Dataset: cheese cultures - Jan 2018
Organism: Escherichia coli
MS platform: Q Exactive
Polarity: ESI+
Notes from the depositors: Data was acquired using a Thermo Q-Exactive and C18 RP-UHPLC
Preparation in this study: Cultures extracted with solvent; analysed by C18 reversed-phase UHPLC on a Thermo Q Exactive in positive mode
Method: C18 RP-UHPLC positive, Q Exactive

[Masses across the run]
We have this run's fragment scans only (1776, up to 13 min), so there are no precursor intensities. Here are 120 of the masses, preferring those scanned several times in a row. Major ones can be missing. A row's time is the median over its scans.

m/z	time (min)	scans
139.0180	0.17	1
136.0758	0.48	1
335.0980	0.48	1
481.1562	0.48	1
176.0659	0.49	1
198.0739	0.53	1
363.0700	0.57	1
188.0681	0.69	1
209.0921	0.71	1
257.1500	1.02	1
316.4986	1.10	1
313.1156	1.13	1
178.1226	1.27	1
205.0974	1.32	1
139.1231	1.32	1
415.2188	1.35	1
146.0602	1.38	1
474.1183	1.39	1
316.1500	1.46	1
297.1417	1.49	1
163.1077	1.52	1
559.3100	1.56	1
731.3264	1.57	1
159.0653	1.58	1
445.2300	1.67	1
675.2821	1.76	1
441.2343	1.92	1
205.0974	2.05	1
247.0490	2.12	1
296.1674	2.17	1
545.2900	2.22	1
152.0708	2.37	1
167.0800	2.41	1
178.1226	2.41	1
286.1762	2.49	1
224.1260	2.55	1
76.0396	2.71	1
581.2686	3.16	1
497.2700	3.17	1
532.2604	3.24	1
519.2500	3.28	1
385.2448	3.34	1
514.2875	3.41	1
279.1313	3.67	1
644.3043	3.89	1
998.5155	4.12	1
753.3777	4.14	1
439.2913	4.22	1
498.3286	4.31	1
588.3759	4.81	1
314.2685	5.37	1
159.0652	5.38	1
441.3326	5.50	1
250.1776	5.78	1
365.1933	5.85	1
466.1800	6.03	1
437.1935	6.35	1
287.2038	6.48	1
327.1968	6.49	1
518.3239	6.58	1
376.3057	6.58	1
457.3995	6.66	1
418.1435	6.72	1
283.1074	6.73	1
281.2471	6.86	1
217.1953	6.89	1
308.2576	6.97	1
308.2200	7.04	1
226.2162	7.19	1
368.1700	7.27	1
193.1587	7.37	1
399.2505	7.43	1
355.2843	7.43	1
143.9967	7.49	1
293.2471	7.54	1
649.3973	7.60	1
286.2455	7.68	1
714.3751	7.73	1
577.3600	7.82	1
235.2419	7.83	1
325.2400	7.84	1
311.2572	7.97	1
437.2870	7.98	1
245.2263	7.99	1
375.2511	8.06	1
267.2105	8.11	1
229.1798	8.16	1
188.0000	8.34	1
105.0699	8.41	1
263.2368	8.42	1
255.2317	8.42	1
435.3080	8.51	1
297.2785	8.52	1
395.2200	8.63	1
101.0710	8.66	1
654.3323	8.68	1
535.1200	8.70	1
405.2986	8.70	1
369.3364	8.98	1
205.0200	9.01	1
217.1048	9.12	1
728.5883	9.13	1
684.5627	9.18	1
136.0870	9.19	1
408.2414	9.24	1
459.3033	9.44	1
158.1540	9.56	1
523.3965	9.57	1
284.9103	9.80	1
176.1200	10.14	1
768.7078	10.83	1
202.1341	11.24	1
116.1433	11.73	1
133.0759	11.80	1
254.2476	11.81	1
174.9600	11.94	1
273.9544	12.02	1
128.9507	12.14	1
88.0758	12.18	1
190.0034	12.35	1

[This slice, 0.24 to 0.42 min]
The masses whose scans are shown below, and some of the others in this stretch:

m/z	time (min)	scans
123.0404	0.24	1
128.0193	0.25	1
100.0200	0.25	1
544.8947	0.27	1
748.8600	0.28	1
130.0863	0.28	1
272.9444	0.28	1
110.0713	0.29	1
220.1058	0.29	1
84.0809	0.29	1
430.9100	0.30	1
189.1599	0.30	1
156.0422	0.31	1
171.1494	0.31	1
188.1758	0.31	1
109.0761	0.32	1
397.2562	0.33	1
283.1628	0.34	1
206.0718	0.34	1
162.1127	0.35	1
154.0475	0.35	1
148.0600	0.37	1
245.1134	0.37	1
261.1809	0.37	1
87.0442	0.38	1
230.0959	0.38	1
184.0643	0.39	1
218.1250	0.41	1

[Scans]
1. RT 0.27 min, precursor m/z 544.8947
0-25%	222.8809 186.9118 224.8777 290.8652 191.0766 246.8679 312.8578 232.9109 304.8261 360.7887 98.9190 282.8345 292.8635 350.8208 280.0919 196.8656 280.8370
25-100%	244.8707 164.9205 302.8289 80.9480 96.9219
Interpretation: Likely inorganic or metal-containing ion. Confidence 0.65.

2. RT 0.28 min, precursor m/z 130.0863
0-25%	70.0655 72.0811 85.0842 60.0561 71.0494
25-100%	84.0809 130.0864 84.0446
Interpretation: The ion is C6H12NO2+. Confidence 1.00. Likely class: Carboxylic acids and derivatives. May be an in-source fragment.
Peaks: 130.0864 precursor; 84.0809 C5H10N+ (loss of CH2O2); 84.0446 C4H6NO+ (loss of C2H6O)

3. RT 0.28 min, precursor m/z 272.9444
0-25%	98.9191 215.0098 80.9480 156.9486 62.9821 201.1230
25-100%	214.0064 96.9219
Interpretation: Likely inorganic or metal-containing ion. Confidence 0.80.

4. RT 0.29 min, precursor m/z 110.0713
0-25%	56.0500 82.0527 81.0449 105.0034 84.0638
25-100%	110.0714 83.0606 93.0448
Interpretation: The ion is C5H8N3+. Confidence 1.00.
Peaks: 110.0714 precursor; 93.0448 C5H5N2+ (loss of NH3); 83.0606 C4H7N2+ (loss of HCN); 81.0449 C4H5N2+ (loss of CH3N); 56.0500 C3H6N+ (loss of C2H2N2)

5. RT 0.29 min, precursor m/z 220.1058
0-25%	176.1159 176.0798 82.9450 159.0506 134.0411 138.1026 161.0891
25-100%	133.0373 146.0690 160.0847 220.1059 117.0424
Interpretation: Likely formula C9H15N3O2 ([M+Na]+, ion C9H15N3NaO2+). Confidence 0.99. Likely class: Carboxylic acids and derivatives.
Chance of each structure for C9H15N3O2 [M+Na]+: Hercynine, C[N+](C)(C)C(Cc1cnc[nH]1)C(=O)[O-], p=0.35; 2-[ethyl(methyl)amino]-3-(1H-imidazol-5-yl)propanoic acid, CCN(C)C(Cc1cnc[nH]1)C(=O)O, p=0.10; not listed, p=0.55
Peaks: 220.1059 precursor; 176.1159 C8H15N3Na+ (loss of CO2); 176.0798 C7H11N3NaO+ (loss of C2H4O); 160.0847 C7H11N3Na+ (loss of C2H4O2); 146.0690 C6H9N3Na+ (loss of C3H6O2); 133.0373 C5H6N2NaO+ (loss of C4H9NO); 117.0424 C5H6N2Na+

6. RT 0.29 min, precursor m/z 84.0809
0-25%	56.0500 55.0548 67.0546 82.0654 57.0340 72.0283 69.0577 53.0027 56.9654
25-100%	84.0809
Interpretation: The ion is C5H10N+. Confidence 0.91.
Peaks: 84.0809 precursor; 67.0546 C5H7+ (loss of NH3); 56.0500 C3H6N+ (loss of C2H4); 55.0548 C4H7+ (loss of CH3N)

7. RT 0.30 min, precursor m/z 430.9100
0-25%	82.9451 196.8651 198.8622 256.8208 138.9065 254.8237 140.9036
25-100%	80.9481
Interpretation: Likely salt cluster ion. Confidence 0.80.

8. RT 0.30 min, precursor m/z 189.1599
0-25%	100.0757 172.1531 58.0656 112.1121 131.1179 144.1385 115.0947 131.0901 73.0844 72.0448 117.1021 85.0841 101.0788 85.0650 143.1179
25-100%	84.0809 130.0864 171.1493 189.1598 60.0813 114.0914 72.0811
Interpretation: The ion is C9H21N2O2+. Confidence 1.00. Likely class: Carboxylic acids and derivatives.
Peaks: 189.1598 precursor; 171.1493 C9H19N2O+ (loss of H2O); 144.1385 C8H18NO+ (loss of CH3NO); 131.1179 C6H15N2O+ (loss of C3H6O); 130.0864 C6H12NO2+ (loss of C3H9N); 114.0914 C6H12NO+ (loss of C3H9NO); 112.1121 C7H14N+ (loss of C2H7NO2); 100.0757 C5H10NO+ (loss of C4H11NO); 84.0809 C5H10N+; 72.0811 C4H10N+; 60.0813 C3H10N+; 58.0656 C3H8N+

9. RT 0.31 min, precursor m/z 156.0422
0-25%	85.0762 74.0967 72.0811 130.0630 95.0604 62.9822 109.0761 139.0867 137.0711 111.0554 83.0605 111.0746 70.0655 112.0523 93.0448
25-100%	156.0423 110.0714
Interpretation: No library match. Formula: undetermined. Low-mass fragments fit 72.0811 C4H10N+.

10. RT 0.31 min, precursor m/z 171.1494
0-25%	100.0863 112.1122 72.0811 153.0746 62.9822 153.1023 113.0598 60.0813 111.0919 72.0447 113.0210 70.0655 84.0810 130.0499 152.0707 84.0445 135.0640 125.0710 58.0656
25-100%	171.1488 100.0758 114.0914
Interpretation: The ion is C9H19N2O+. Confidence 1.00.
Chance of each structure for C9H18N2O [M+H]+: N-(3-pyrrolidin-1-ylpropyl)acetamide, CC(=O)NCCCN1CCCC1 (in silico), p=0.11; not listed, p=0.89
Peaks: 171.1488 precursor; 114.0914 C6H12NO+ (loss of C3H7N); 112.1122 C7H14N+ (loss of C2H5NO); 111.0919 C6H11N2+ (loss of C3H8O); 100.0758 C5H10NO+ (loss of C4H9N); 84.0810 C5H10N+ (loss of C4H9NO); 84.0445 C4H6NO+ (loss of C5H13N); 72.0811 C4H10N+ (loss of C5H9NO); 72.0447 C3H6NO+ (loss of C6H13N); 70.0655 C4H8N+; 60.0813 C3H10N+

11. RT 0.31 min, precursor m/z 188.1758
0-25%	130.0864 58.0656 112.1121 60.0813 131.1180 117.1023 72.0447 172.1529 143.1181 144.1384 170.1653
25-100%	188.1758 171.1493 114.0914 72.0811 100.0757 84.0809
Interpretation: Likely N1-Acetylspermidine, CC(=O)NCCCNCCCCN (C9H21N3O, [M+H]+). Confidence 0.88. Likely class: Carboximidic acids and derivatives.
Chance of each structure for C9H21N3O [M+H]+: N1-Acetylspermidine, CC(=O)NCCCNCCCCN, p=0.88; not listed, p=0.12
Peaks: 188.1758 precursor; 171.1493 C9H19N2O+ (loss of NH3); 131.1180 C6H15N2O+ from *CNCCCNC(C)=O; 117.1023 C5H13N2O+ from *NCCCNC(C)=O; 114.0914 C6H12NO+ (loss of C3H10N2); 112.1121 C7H14N+ (loss of C2H8N2O); 100.0757 C5H10NO+ from *CCCNC(C)=O; 84.0809 C5H10N+; 72.0811 C4H10N+ from *CCCCN; 72.0447 C3H6NO+; 60.0813 C3H10N+; 58.0656 C3H8N+

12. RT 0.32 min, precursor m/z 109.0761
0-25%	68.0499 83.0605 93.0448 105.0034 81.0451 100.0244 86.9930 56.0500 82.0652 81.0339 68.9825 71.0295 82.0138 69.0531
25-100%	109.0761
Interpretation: The ion is C6H9N2+. Confidence 1.00.
Peaks: 109.0761 precursor; 93.0448 C5H5N2+ (loss of CH4); 83.0605 C4H7N2+ (loss of C2H2); 82.0652 C5H8N+ (loss of HCN); 81.0451 C4H5N2+ (loss of C2H4); 68.0499 C4H6N+ (loss of C2H3N); 56.0500 C3H6N+ (loss of C3H3N)

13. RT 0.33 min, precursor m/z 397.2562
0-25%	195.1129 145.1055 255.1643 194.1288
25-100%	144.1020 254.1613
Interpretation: Best ion formula, uncertain: C18H33N6O4+. Confidence 0.68.
Peaks: 254.1613 C11H20N5O2+; 195.1129 C10H15N2O2+; 144.1020 C7H14NO2+

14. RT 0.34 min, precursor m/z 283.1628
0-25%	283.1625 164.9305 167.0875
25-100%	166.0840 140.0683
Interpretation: The ion is C12H24N2NaO4+. This ion alone may not settle the call. Confidence 0.93.
Peaks: 283.1625 precursor; 166.0840 C7H13NNaO2+; 140.0683 C5H11NNaO2+

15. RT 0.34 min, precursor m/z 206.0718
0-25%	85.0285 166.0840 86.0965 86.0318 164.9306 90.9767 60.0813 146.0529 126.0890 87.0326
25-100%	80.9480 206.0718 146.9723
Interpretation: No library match. Formula: undetermined.

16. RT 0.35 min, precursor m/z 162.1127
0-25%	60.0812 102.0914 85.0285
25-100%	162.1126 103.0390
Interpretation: The ion is C7H16NO3+. Confidence 1.00.
Peaks: 162.1126 precursor; 103.0390 C4H7O3+ (loss of C3H9N); 102.0914 C5H12NO+ (loss of C2H4O2); 85.0285 C4H5O2+; 60.0812 C3H10N+

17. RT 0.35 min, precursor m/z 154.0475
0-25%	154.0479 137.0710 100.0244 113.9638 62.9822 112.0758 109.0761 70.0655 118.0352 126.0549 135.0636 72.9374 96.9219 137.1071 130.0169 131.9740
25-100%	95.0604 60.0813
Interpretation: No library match. Formula: undetermined.

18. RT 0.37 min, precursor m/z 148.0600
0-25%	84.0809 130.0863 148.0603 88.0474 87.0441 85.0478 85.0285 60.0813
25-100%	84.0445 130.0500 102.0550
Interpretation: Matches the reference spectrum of glutamic acid. Formula C5H9NO4, ion [M+H]+, structure NC(CCC(=O)O)C(=O)O. A positional isomer or stereoisomer could give the same spectrum. (Carboxylic acids and derivatives).
Peaks: 148.0603 precursor; 130.0500 C5H8NO3+ (loss of H2O); 102.0550 C4H8NO2+ (loss of CH2O2); 85.0285 C4H5O2+ (loss of CH5NO2); 84.0445 C4H6NO+ (loss of CH2O2 + H2O)

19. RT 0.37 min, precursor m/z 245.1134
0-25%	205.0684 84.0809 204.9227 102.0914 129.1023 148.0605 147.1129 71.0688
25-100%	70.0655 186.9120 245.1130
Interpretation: Tentatively Prolylglutamic acid, O=C(O)CCC(NC(=O)C1CCCN1)C(=O)O or a related isomer (C10H16N2O5, [M+H]+). Confidence 0.60. Likely class: Carboxylic acids and derivatives.
Peaks: 245.1130 precursor; 102.0914 C5H12NO+; 84.0809 C5H10N+; 70.0655 C4H8N+

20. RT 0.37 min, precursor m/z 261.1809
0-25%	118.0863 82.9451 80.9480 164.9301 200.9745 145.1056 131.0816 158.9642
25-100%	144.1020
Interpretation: The ion is C12H25N2O4+. Confidence 0.95.
Peaks: 144.1020 C7H14NO2+; 118.0863 C5H12NO2+

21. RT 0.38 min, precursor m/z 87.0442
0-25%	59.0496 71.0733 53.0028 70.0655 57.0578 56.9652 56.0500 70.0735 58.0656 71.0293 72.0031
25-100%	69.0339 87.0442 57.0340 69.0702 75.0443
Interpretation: Likely formula C4H6O2 ([M+H]+, ion C4H7O2+). Confidence 0.94.
Chance of each structure for C4H6O2 [M+H]+: 1,4-Butynediol, OCC#CCO, p=0.05; O=C1CCOC1, p=0.03; CC(=O)C(C)=O, p=0.03; not listed, p=0.89
Peaks: 87.0442 precursor; 69.0339 C4H5O+ (loss of H2O); 59.0496 C3H7O+ (loss of CO); 57.0340 C3H5O+ (loss of CH2O); 53.0028 C3HO+

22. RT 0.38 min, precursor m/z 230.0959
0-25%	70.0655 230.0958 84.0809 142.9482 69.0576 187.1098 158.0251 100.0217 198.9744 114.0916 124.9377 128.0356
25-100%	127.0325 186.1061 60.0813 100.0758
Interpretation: [M+H]+ of C9H15N3O2S. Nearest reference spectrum Ergothioneine, C[N+](C)(C)C(Cc1c[nH]c(=S)[nH]1)C(=O)[O-]; the fit is partial, so an isomer is as likely. Class: Organic acids and derivatives > Carboxylic acids and derivatives.
Peaks: 230.0958 precursor; 186.1061 C8H16N3S+ (loss of CO2); 127.0325 C5H7N2S+; 100.0217 C4H6NS+; 60.0813 C3H10N+

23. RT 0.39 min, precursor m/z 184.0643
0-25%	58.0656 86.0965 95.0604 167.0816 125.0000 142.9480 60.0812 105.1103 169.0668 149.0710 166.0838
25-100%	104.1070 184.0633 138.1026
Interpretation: Best ion formula, uncertain: C5H14NO4S+. The call may need more than this one scan. Confidence 0.81.
Chance of each structure for C5H13NO4S [M+H]+: choline sulfate, C[N+](C)(C)CCOS(=O)(=O)[O-], p=0.52; not listed, p=0.48
Peaks: 184.0633 precursor; 104.1070 C5H14NO+ (loss of SO3); 86.0965 C5H12N+ (loss of H2O4S); 58.0656 C3H8N+

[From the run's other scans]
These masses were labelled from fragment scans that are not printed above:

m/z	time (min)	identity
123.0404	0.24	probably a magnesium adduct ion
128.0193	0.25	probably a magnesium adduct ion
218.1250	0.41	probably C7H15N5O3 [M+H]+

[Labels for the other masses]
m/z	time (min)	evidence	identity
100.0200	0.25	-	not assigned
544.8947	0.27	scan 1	probably an inorganic or metal-containing ion
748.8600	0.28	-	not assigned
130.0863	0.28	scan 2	C6H12NO2+
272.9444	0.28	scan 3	probably an inorganic or metal-containing ion
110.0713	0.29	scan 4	C5H8N3+
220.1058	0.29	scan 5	probably C9H15N3O2 [M+Na]+
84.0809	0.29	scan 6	C5H10N+
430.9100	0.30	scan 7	probably a salt cluster ion
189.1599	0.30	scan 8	C9H21N2O2+
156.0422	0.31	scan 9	not assigned
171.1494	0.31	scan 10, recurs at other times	C9H19N2O+ (perhaps background, or a peak's tail)
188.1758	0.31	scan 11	likely N1-Acetylspermidine, C9H21N3O [M+H]+
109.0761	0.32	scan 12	C6H9N2+
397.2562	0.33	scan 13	tentatively C18H33N6O4+
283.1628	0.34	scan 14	probably C12H24N2NaO4+
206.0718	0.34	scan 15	not assigned
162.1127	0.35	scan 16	C7H16NO3+
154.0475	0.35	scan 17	not assigned
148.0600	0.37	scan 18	putatively glutamic acid, C5H9NO4 [M+H]+
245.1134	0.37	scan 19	tentatively Prolylglutamic acid or an isomer, C10H16N2O5 [M+H]+
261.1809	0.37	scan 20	C12H25N2O4+
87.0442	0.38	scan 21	probably C4H6O2 [M+H]+
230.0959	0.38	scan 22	tentatively Ergothioneine or an isomer, C9H15N3O2S [M+H]+
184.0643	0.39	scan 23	tentatively C5H14NO4S+